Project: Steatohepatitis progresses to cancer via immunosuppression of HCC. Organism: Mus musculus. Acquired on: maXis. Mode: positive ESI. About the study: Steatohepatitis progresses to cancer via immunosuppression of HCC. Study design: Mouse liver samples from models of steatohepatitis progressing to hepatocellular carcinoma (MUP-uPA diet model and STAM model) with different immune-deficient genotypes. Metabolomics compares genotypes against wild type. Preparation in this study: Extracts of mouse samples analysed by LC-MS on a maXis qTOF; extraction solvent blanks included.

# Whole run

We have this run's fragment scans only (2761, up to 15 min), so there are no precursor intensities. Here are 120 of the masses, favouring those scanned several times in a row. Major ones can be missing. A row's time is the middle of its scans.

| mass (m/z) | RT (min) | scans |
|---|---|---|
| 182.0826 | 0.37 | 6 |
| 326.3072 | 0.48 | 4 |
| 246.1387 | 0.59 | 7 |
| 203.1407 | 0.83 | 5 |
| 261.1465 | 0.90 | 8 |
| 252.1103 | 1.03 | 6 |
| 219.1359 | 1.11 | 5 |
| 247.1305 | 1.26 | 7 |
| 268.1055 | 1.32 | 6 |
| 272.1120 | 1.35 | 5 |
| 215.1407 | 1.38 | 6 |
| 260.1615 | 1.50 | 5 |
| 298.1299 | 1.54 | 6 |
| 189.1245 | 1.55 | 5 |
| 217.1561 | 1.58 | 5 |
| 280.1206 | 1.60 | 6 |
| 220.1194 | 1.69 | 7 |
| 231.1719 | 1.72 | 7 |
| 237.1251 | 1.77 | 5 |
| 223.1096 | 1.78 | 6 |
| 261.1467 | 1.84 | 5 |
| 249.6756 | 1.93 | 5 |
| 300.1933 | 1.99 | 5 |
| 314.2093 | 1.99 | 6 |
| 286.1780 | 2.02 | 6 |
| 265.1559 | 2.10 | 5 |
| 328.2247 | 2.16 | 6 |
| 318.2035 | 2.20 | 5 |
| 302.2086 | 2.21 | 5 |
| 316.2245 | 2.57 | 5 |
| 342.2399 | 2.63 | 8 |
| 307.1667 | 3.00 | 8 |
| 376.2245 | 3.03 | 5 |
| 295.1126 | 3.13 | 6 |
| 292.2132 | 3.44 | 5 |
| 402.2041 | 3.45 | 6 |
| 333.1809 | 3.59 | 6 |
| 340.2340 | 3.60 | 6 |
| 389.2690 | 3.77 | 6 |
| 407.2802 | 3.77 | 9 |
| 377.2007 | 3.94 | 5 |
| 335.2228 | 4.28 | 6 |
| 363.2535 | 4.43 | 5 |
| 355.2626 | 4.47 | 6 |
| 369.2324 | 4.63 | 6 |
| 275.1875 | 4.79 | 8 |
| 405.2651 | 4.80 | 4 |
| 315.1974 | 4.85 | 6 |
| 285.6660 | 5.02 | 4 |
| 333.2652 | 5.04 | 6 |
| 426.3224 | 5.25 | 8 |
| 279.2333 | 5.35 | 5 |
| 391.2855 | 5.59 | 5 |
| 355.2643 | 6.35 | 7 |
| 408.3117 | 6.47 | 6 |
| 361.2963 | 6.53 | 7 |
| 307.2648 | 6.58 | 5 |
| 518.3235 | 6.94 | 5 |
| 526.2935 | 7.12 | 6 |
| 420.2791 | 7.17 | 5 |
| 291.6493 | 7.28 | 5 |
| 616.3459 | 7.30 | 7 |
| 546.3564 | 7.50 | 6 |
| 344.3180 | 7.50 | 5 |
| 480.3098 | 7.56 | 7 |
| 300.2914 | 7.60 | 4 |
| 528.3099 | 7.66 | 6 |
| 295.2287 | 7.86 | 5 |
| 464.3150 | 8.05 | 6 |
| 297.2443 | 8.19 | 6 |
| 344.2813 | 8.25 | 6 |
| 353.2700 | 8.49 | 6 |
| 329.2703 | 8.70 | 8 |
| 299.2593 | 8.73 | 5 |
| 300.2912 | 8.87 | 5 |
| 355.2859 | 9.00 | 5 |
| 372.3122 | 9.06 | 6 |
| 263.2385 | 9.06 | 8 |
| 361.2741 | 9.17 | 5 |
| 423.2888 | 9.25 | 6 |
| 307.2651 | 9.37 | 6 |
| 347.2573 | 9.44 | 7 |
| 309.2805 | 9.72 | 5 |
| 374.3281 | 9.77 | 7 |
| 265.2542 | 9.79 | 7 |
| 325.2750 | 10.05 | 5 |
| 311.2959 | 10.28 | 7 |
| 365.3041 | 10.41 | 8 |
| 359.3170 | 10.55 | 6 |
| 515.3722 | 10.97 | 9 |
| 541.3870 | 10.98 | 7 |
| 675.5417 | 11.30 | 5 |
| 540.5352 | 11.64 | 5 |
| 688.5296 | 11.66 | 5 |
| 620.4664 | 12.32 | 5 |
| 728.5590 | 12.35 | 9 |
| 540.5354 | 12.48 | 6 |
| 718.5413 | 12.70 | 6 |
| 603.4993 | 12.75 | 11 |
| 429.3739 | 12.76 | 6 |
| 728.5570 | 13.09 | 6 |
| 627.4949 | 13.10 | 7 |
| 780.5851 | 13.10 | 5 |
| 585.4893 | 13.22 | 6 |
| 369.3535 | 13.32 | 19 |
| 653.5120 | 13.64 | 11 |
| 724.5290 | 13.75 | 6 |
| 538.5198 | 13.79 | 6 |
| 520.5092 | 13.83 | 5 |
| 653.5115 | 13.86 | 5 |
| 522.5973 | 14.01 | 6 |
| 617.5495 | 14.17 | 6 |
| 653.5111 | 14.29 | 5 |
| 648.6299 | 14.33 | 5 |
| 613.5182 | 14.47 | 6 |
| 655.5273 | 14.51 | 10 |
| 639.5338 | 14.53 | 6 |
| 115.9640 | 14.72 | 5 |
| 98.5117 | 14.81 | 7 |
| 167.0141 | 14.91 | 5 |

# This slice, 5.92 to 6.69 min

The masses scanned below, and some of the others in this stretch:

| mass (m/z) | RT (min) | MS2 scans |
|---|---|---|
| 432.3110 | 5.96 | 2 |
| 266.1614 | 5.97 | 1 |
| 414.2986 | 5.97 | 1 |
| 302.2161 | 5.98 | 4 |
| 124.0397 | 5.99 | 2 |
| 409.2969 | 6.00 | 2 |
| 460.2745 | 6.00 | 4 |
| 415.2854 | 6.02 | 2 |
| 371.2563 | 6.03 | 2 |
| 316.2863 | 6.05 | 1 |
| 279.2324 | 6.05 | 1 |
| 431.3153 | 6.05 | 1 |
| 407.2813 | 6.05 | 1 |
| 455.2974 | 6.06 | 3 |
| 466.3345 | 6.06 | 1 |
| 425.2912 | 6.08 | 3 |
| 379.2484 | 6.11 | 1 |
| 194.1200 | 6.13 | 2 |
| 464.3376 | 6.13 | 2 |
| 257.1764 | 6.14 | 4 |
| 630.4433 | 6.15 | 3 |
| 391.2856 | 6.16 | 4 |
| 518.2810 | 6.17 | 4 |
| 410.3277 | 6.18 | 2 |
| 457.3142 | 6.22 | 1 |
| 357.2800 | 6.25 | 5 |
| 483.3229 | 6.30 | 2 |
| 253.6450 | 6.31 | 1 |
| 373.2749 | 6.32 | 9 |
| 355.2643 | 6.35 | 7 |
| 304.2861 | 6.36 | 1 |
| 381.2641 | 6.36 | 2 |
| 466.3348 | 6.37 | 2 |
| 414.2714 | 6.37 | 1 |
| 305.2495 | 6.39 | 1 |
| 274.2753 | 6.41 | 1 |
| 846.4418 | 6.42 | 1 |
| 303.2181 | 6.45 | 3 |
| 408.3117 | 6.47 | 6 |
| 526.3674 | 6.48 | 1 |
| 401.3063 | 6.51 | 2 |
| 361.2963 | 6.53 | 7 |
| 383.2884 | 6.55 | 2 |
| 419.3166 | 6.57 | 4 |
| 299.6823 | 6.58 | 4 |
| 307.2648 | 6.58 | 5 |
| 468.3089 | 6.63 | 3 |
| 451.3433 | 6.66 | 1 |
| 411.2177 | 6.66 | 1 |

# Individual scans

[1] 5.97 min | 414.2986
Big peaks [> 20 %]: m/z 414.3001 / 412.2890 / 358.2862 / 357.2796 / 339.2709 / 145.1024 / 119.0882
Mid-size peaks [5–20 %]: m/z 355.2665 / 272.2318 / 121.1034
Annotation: By mass alone: 145.1024 C11H13+. No confident formula. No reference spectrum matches.

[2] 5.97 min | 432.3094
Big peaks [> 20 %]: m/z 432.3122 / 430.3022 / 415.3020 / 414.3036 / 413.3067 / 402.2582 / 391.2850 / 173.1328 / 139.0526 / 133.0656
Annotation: Tentative composition C26H42NO4+. A better scan would help confirm this.

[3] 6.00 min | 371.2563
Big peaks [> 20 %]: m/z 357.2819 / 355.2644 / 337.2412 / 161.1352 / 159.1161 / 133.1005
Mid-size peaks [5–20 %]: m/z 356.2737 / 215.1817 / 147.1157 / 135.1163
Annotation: Tentative composition C24H35O3+. A better scan would help confirm this.

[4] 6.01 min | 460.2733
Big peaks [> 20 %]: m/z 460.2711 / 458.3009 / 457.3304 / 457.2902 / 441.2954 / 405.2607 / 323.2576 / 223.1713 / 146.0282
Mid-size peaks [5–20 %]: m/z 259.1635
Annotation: No confident formula. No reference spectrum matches.

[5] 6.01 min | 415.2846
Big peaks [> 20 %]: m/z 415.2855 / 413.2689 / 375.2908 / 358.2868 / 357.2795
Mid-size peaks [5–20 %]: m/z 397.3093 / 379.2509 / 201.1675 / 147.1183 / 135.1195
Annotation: [M+Na]+ of C24H40O4; a weak lead is Deoxycholic acid, CC(CCC(=O)O)C1CCC2C3CCC4CC(O)CCC4(C)C3CC(O)C12C or something close to it.

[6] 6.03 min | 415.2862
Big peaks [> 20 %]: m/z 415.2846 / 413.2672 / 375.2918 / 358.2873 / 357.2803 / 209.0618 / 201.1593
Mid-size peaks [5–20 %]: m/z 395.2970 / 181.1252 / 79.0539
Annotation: Tentative composition C26H39O4+.

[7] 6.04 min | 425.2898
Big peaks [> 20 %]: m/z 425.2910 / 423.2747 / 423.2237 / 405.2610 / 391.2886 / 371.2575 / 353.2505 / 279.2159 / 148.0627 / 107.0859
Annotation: Tentative composition C24H41O6+.

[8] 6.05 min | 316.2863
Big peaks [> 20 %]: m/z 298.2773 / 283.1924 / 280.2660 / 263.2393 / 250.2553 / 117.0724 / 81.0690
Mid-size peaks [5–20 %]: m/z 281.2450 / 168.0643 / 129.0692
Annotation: Composition C18H38NO3+; not identified further.

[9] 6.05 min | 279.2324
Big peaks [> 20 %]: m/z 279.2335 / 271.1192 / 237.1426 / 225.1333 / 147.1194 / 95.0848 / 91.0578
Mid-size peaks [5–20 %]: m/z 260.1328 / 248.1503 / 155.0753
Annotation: Tentative composition C18H31O2+. Much of the strong signal is not assigned to this ion.

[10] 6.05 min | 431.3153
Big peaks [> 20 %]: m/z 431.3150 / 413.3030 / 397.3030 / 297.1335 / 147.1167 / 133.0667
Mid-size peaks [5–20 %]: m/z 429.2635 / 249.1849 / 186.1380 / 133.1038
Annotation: Tentative composition C27H43O4+. Much of the strong signal is not assigned to this ion.

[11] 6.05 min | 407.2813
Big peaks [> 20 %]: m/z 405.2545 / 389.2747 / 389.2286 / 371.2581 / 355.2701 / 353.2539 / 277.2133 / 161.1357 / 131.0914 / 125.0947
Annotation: Composition C24H39O5+; not identified further.

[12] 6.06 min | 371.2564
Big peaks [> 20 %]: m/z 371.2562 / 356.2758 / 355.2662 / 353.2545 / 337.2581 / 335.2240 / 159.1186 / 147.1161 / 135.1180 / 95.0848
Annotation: Composition C24H35O3+; not identified further. A better scan would help confirm this.

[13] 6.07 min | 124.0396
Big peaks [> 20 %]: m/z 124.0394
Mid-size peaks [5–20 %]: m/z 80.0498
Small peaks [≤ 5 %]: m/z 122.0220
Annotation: Likely formula C6H5NO2 ([M+H]+, ion C6H6NO2+). (p = 0.97).
Possible structures for C6H5NO2 [M+H]+ (probability):
nicotinic acid, O=C(O)c1cccnc1: 0.11
Isonicotinic acid, O=C(O)c1ccncc1: 0.04
none of these: 0.85
Peak assignments:
80.0498 C5H6N+ (loss of CO2)
124.0394 C6H6NO2+ precursor

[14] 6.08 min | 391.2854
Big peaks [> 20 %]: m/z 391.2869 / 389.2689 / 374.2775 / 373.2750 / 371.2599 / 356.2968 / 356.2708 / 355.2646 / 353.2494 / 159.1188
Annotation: Composition C24H39O4+; not identified further.

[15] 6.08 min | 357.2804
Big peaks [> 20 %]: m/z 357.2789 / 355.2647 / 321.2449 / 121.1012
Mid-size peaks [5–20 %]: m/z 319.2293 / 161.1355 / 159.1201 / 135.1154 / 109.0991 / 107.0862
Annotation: Tentative composition C24H37O2+.

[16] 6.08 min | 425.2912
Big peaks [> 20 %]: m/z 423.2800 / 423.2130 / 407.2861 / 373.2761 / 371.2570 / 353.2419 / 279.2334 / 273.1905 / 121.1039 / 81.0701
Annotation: Composition C24H41O6+; not identified further.

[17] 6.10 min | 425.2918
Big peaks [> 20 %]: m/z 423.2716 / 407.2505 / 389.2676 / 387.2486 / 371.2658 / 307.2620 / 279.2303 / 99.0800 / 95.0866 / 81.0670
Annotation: Tentative composition C24H41O6+.

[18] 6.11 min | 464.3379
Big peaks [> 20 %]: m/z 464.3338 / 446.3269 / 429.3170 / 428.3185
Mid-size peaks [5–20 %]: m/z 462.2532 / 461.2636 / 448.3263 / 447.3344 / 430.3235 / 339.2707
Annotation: Likely formula C27H45NO5 ([M+H]+, ion C27H46NO5+). (p = 0.81). Class: Steroids and steroid derivatives.
Peak assignments:
339.2707 C24H35O+
428.3185 C27H42NO3+ (loss of 2 H2O)
446.3269 C27H44NO4+ (loss of H2O)
447.3344 C27H45NO4+•
464.3338 C27H46NO5+ precursor

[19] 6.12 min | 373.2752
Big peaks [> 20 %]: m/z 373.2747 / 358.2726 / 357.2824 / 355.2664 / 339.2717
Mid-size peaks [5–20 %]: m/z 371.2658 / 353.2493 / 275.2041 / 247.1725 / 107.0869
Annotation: Composition C24H37O3+; not identified further. Much of the strong signal is not assigned to this ion.

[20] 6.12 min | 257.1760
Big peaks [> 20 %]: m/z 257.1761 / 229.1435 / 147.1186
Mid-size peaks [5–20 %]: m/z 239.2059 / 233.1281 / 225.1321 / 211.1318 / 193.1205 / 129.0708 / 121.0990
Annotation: Tentative composition C14H25O4+. A better scan would help confirm this. (p = 0.78).
Possible structures for C14H24O4 [M+H]+ (probability):
ethyl 5-heptyl-2-oxooxolane-3-carboxylate, CCCCCCCC1CC(C(=O)OCC)C(=O)O1: 0.15
dimethyl (E)-dodec-2-enedioate, COC(=O)C=CCCCCCCCCC(=O)OC: 0.06
CCOC(=O)C1C(C)(CC(C)C)OC(=O)C1(C)C: 0.05
none of these: 0.74
Peak assignments:
129.0708 C10H9+
147.1186 C11H15+
229.1435 C12H21O4+ (loss of C2H4)
257.1761 C14H25O4+ precursor

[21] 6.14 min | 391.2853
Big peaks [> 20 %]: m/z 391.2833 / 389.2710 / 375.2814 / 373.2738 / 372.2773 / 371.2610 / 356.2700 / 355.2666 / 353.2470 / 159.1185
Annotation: Composition C24H39O4+; not identified further.

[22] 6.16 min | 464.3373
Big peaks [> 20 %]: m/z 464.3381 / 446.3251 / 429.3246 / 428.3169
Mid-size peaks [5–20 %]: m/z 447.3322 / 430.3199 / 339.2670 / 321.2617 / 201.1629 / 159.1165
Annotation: Likely formula C27H45NO5 ([M+H]+, ion C27H46NO5+). (p = 0.92). Class: Steroids and steroid derivatives.
Peak assignments:
159.1165 C12H15+
201.1629 C15H21+
339.2670 C24H35O+
428.3169 C27H42NO3+ (loss of 2 H2O)
429.3246 C27H43NO3+•
446.3251 C27H44NO4+ (loss of H2O)
464.3381 C27H46NO5+ precursor

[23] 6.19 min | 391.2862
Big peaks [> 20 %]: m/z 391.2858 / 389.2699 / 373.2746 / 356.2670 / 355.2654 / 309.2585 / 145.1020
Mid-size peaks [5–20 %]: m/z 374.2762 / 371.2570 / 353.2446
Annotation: [M+H]+ of C24H38O4. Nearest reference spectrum 12-Ketolithocholic acid, CC(CCC(=O)O)C1CCC2C3CCC4CC(O)CCC4(C)C3CC(=O)C12C; the fit is partial, so an isomer is as likely. Belongs to Lipids and lipid-like molecules > Steroids and steroid derivatives.
Peak assignments:
145.1020 C11H13+
309.2585 C23H33+
355.2654 C24H35O2+ (loss of 2 H2O)
373.2746 C24H37O3+ (loss of H2O)
391.2858 C24H39O4+ precursor

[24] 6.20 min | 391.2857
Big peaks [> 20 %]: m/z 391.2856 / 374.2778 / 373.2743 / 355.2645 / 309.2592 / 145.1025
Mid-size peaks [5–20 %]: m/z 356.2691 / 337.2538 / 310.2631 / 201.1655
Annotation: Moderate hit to 12-Ketolithocholic acid, CC(CCC(=O)O)C1CCC2C3CCC4CC(O)CCC4(C)C3CC(=O)C12C; C24H38O4 as [M+H]+. The formula is firmer than the structure. Class: Steroids and steroid derivatives.
Peak assignments:
145.1025 C11H13+
201.1655 C15H21+
309.2592 C23H33+
337.2538 C24H33O+ (loss of 3 H2O)
355.2645 C24H35O2+ (loss of 2 H2O)
373.2743 C24H37O3+ (loss of H2O)
391.2856 C24H39O4+ precursor

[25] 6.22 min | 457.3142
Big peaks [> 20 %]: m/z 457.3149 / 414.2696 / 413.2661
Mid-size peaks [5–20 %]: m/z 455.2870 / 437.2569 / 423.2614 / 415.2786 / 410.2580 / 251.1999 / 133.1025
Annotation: By mass alone: 133.1025 C10H13+. No confident formula. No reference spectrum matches.

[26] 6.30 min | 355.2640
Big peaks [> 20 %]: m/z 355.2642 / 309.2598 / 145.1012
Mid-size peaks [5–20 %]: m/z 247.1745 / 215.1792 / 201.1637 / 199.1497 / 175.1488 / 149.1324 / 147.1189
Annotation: Composition C24H35O2+; not identified further. (p = 0.99). Class: Steroids and steroid derivatives.
Peak assignments:
145.1012 C11H13+
149.1324 C11H17+
175.1488 C13H19+
199.1497 C15H19+
201.1637 C15H21+
215.1792 C16H23+
309.2598 C23H33+ (loss of CH2O2)
355.2642 C24H35O2+ precursor

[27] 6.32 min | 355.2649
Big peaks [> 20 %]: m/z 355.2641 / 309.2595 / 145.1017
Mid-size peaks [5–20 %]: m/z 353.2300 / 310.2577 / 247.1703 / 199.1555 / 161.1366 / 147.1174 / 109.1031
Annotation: Composition C24H35O2+; not identified further. (p = 0.97).
Peak assignments:
145.1017 C11H13+
147.1174 C11H15+
247.1703 C16H23O2+
309.2595 C23H33+ (loss of CH2O2)
355.2641 C24H35O2+ precursor

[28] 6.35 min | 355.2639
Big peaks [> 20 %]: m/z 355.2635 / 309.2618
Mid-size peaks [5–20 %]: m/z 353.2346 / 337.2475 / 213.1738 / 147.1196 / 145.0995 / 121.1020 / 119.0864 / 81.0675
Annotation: Tentative composition C24H35O2+. Possibly formed in the source.

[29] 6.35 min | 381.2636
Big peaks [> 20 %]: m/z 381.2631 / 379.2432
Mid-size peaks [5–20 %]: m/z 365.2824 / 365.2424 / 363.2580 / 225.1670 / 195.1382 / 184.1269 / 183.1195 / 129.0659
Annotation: Tentative composition C22H37O5+. A better scan would help confirm this.

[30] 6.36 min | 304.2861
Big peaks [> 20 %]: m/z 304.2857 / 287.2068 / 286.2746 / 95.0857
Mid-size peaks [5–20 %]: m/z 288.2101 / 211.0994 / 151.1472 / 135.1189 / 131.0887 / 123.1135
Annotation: Tentative composition C17H38NO3+. A better scan would help confirm this.

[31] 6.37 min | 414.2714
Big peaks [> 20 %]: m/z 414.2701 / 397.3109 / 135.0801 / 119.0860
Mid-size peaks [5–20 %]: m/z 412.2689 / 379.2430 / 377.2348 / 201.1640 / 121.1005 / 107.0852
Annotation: Tentative composition C24H38NaO4+. The selected precursor is its M+1 isotope peak.

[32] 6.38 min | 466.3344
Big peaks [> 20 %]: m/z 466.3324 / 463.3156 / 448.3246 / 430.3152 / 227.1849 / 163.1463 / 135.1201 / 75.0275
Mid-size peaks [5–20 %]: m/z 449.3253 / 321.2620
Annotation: Tentative composition C27H48NO3S+. A better scan would help confirm this. (p = 0.72).
Peak assignments:
75.0275 C3H7S+
227.1849 C14H27S+
321.2620 C21H37S+
430.3152 C27H44NOS+ (loss of 2 H2O)
448.3246 C27H46NO2S+ (loss of H2O)
466.3324 C27H48NO3S+ precursor

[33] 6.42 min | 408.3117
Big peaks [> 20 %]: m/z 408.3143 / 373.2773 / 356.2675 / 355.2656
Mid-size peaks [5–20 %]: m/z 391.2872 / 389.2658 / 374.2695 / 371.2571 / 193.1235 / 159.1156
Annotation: Composition C24H42NO4+; not identified further. (p = 0.99). Class: Steroids and steroid derivatives.
Possible structures for C24H38O4 [M+NH4]+ (probability):
3a,7k-chenodeoxy-cholic-acid, CC(CCC(=O)O)C1CCC2C3C(=O)CC4CC(O)CCC4(C)C3CCC12C: 0.26
7alpha-hydroxy-3-oxo-5beta-cholan-24-oate, CC(CCC(=O)O)C1CCC2C3C(O)CC4CC(=O)CCC4(C)C3CCC12C: 0.11
12alpha-hydroxy-3-oxo-5beta-cholan-24-oate, CC(CCC(=O)O)C1CCC2C3CCC4CC(=O)CCC4(C)C3CC(O)C12C: 0.03
none of these: 0.60
Peak assignments:
193.1235 C12H17O2+
355.2656 C24H35O2+ (loss of 2 H2O + NH3)
373.2773 C24H37O3+ (loss of H2O + NH3)
374.2695 C23H36NO3+
391.2872 C24H39O4+ (loss of NH3)
408.3143 C24H42NO4+ precursor

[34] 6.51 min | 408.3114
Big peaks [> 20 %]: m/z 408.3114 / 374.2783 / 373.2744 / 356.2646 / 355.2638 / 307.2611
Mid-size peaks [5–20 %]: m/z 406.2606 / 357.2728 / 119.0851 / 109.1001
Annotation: Composition C24H42NO4+; not identified further. (p = 0.98). Class: Steroids and steroid derivatives.
Possible structures for C24H38O4 [M+NH4]+ (probability):
3a,7k-chenodeoxy-cholic-acid, CC(CCC(=O)O)C1CCC2C3C(=O)CC4CC(O)CCC4(C)C3CCC12C: 0.26
7alpha-hydroxy-3-oxo-5beta-cholan-24-oate, CC(CCC(=O)O)C1CCC2C3C(O)CC4CC(=O)CCC4(C)C3CCC12C: 0.11
CC(CC(=O)O)C1CCC2C3C(=O)C(C)C4CC(O)CCC4(C)C3CCC12C: 0.03
none of these: 0.60
Peak assignments:
119.0851 C9H11+
355.2638 C24H35O2+ (loss of 2 H2O + NH3)
373.2744 C24H37O3+ (loss of H2O + NH3)
408.3114 C24H42NO4+ precursor

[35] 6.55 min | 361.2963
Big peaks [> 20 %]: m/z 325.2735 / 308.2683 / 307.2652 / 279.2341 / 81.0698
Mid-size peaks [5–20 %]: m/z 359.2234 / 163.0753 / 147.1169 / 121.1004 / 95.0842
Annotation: Likely formula C20H40O5 ([M+H]+, ion C20H41O5+). (p = 0.94). Class: Fatty Acyls.
Peak assignments:
81.0698 C6H9+
121.1004 C9H13+
147.1169 C11H15+
279.2341 C18H31O2+
307.2652 C20H35O2+ (loss of 3 H2O)
325.2735 C20H37O3+ (loss of 2 H2O)

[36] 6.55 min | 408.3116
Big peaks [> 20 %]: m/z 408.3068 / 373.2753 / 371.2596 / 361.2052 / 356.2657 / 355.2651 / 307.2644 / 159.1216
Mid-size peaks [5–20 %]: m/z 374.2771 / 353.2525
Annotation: Composition C24H42NO4+; not identified further. (p = 1.00). Class: Steroids and steroid derivatives.
Peak assignments:
307.2644 C20H35O2+
355.2651 C24H35O2+ (loss of 2 H2O + NH3)
373.2753 C24H37O3+ (loss of H2O + NH3)

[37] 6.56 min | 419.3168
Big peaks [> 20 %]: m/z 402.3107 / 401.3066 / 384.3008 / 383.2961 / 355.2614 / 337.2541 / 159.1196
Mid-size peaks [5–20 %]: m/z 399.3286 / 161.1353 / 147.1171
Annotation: Likely formula C26H42O4 ([M+H]+, ion C26H43O4+). (p = 0.90). Class: Steroids and steroid derivatives.
Peak assignments:
147.1171 C11H15+
337.2541 C24H33O+
383.2961 C26H39O2+ (loss of 2 H2O)
401.3066 C26H41O3+ (loss of H2O)

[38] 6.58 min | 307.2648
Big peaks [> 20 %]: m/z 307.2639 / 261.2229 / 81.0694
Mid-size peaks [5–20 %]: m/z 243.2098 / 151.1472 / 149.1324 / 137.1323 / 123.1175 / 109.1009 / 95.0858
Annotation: Composition C20H35O2+; not identified further. (p = 1.00). Class: Fatty Acyls. Possibly formed in the source.
Peak assignments:
81.0694 C6H9+
95.0858 C7H11+
109.1009 C8H13+
123.1175 C9H15+
137.1323 C10H17+
149.1324 C11H17+
243.2098 C18H27+
261.2229 C18H29O+ (loss of C2H6O)
307.2639 C20H35O2+ precursor

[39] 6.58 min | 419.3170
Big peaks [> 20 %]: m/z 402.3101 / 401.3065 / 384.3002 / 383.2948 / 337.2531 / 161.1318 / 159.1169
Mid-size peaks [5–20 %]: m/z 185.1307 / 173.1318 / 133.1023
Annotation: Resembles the [M+H]+ spectrum of a known compound (COC(=O)CCC(C)C1CCC2C3CC(=O)C4CC(O)CCC4(C)C3CCC12C, m/z 405.2999); the precursor differs by +CH2. That gives C26H42O4 ([M+H]+). The link is tentative.
Peak assignments:
133.1023 C10H13+
159.1169 C12H15+
161.1318 C12H17+
173.1318 C13H17+
337.2531 C24H33O+
401.3065 C26H41O3+ (loss of H2O)

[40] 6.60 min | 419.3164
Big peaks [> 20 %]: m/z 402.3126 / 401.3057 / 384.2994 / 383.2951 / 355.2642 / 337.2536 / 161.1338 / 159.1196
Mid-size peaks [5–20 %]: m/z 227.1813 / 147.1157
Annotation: Likely formula C26H42O4 ([M+H]+, ion C26H43O4+). (p = 0.89). Class: Steroids and steroid derivatives.
Peak assignments:
161.1338 C12H17+
227.1813 C17H23+
337.2536 C24H33O+
355.2642 C24H35O2+
383.2951 C26H39O2+ (loss of 2 H2O)
401.3057 C26H41O3+ (loss of H2O)
402.3126 C26H42O3+•

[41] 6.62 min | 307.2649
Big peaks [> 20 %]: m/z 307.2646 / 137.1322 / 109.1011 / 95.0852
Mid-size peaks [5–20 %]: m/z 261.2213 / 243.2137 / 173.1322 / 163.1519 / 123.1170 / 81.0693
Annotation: Composition C20H35O2+; not identified further. (p = 1.00). Class: Fatty Acyls. Possibly formed in the source.
Peak assignments:
81.0693 C6H9+
95.0852 C7H11+
109.1011 C8H13+
123.1170 C9H15+
137.1322 C10H17+
261.2213 C18H29O+ (loss of C2H6O)
307.2646 C20H35O2+ precursor

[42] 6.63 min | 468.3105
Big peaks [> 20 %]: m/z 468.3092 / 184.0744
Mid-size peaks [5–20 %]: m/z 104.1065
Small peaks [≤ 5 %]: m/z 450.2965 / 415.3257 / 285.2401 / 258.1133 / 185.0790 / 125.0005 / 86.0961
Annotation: Level 3: LPC 14:0 | C22H46NO7P | [M+H]+. Branching and the place of the chain on the backbone are not determined.
Peak assignments:
86.0961 C5H12N+
104.1065 C5H14NO+
125.0005 C2H6O4P+
184.0744 C5H15NO4P+
450.2965 C22H45NO6P+ (loss of H2O)
468.3092 C22H47NO7P+ precursor

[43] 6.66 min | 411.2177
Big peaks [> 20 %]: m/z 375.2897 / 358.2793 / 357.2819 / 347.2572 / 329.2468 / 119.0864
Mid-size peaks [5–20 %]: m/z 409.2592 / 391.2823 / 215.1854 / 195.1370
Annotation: Tentative composition C20H36NaO5S+. A better scan would help confirm this.

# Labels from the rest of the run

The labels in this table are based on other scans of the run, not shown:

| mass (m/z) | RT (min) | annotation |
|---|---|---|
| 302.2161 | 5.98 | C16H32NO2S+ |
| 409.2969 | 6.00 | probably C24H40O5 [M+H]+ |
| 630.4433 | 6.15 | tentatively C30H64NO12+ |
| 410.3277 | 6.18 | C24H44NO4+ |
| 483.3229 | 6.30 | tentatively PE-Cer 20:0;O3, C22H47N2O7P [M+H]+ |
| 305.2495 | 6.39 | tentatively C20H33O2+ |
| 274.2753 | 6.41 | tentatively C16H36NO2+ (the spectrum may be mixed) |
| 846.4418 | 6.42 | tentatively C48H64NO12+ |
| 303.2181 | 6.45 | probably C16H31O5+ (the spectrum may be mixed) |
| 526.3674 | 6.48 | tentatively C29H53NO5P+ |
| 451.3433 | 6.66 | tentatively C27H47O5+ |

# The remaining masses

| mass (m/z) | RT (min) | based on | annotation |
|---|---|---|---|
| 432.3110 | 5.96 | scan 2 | tentatively C26H42NO4+ |
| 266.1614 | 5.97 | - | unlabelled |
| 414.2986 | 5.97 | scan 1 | unlabelled |
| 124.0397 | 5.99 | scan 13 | probably C6H5NO2 [M+H]+ |
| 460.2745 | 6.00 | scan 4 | unlabelled |
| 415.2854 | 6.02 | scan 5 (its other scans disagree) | tentatively Deoxycholic acid or an isomer, C24H40O4 [M+Na]+ |
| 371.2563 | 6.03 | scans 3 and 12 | tentatively C24H35O3+ |
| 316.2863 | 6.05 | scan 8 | probably C18H38NO3+ |
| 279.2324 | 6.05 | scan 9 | tentatively C18H31O2+ (the spectrum may be mixed) |
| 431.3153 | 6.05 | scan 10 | tentatively C27H43O4+ (the spectrum may be mixed) |
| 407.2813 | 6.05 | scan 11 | probably C24H39O5+ |
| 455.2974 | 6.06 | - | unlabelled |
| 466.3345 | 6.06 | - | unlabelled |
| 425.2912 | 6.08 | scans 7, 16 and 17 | tentatively C24H41O6+ |
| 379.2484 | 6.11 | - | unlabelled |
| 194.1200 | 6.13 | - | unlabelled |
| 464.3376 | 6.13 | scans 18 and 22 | probably C27H45NO5 [M+H]+ |
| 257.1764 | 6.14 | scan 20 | tentatively C14H25O4+ |
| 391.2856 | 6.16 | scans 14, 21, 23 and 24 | tentatively 12-Ketolithocholic acid or an isomer, C24H38O4 [M+H]+ |
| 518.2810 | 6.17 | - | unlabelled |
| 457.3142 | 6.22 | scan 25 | unlabelled |
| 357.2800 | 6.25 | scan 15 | tentatively C24H37O2+ |
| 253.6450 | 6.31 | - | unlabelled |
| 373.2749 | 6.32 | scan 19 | probably C24H37O3+ (the spectrum may be mixed) |
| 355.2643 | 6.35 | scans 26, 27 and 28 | C24H35O2+ |
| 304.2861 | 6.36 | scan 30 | tentatively C17H38NO3+ |
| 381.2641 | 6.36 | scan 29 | tentatively C22H37O5+ |
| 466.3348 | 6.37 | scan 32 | tentatively C27H48NO3S+ |
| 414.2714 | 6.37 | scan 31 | perhaps an isotope peak of C24H38NaO4+ |
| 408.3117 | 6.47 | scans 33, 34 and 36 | C24H42NO4+ |
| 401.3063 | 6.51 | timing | probably [M+H-H2O]+ of the molecule that gives 419.3166 (C26H42O4) |
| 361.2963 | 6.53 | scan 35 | probably C20H40O5 [M+H]+ |
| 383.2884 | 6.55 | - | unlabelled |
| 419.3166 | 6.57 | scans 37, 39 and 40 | probably C26H42O4 [M+H]+ |
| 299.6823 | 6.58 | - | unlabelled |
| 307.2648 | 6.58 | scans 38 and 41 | C20H35O2+ |
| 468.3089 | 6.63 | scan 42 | LPC 14:0, C22H46NO7P [M+H]+ |
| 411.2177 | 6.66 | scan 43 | tentatively C20H36NaO5S+ |

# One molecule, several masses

- At 6.57 min, 2 masses probably come from one molecule, C26H42O4: 419.3166 [M+H]+ and 401.3063 [M+H-H2O]+.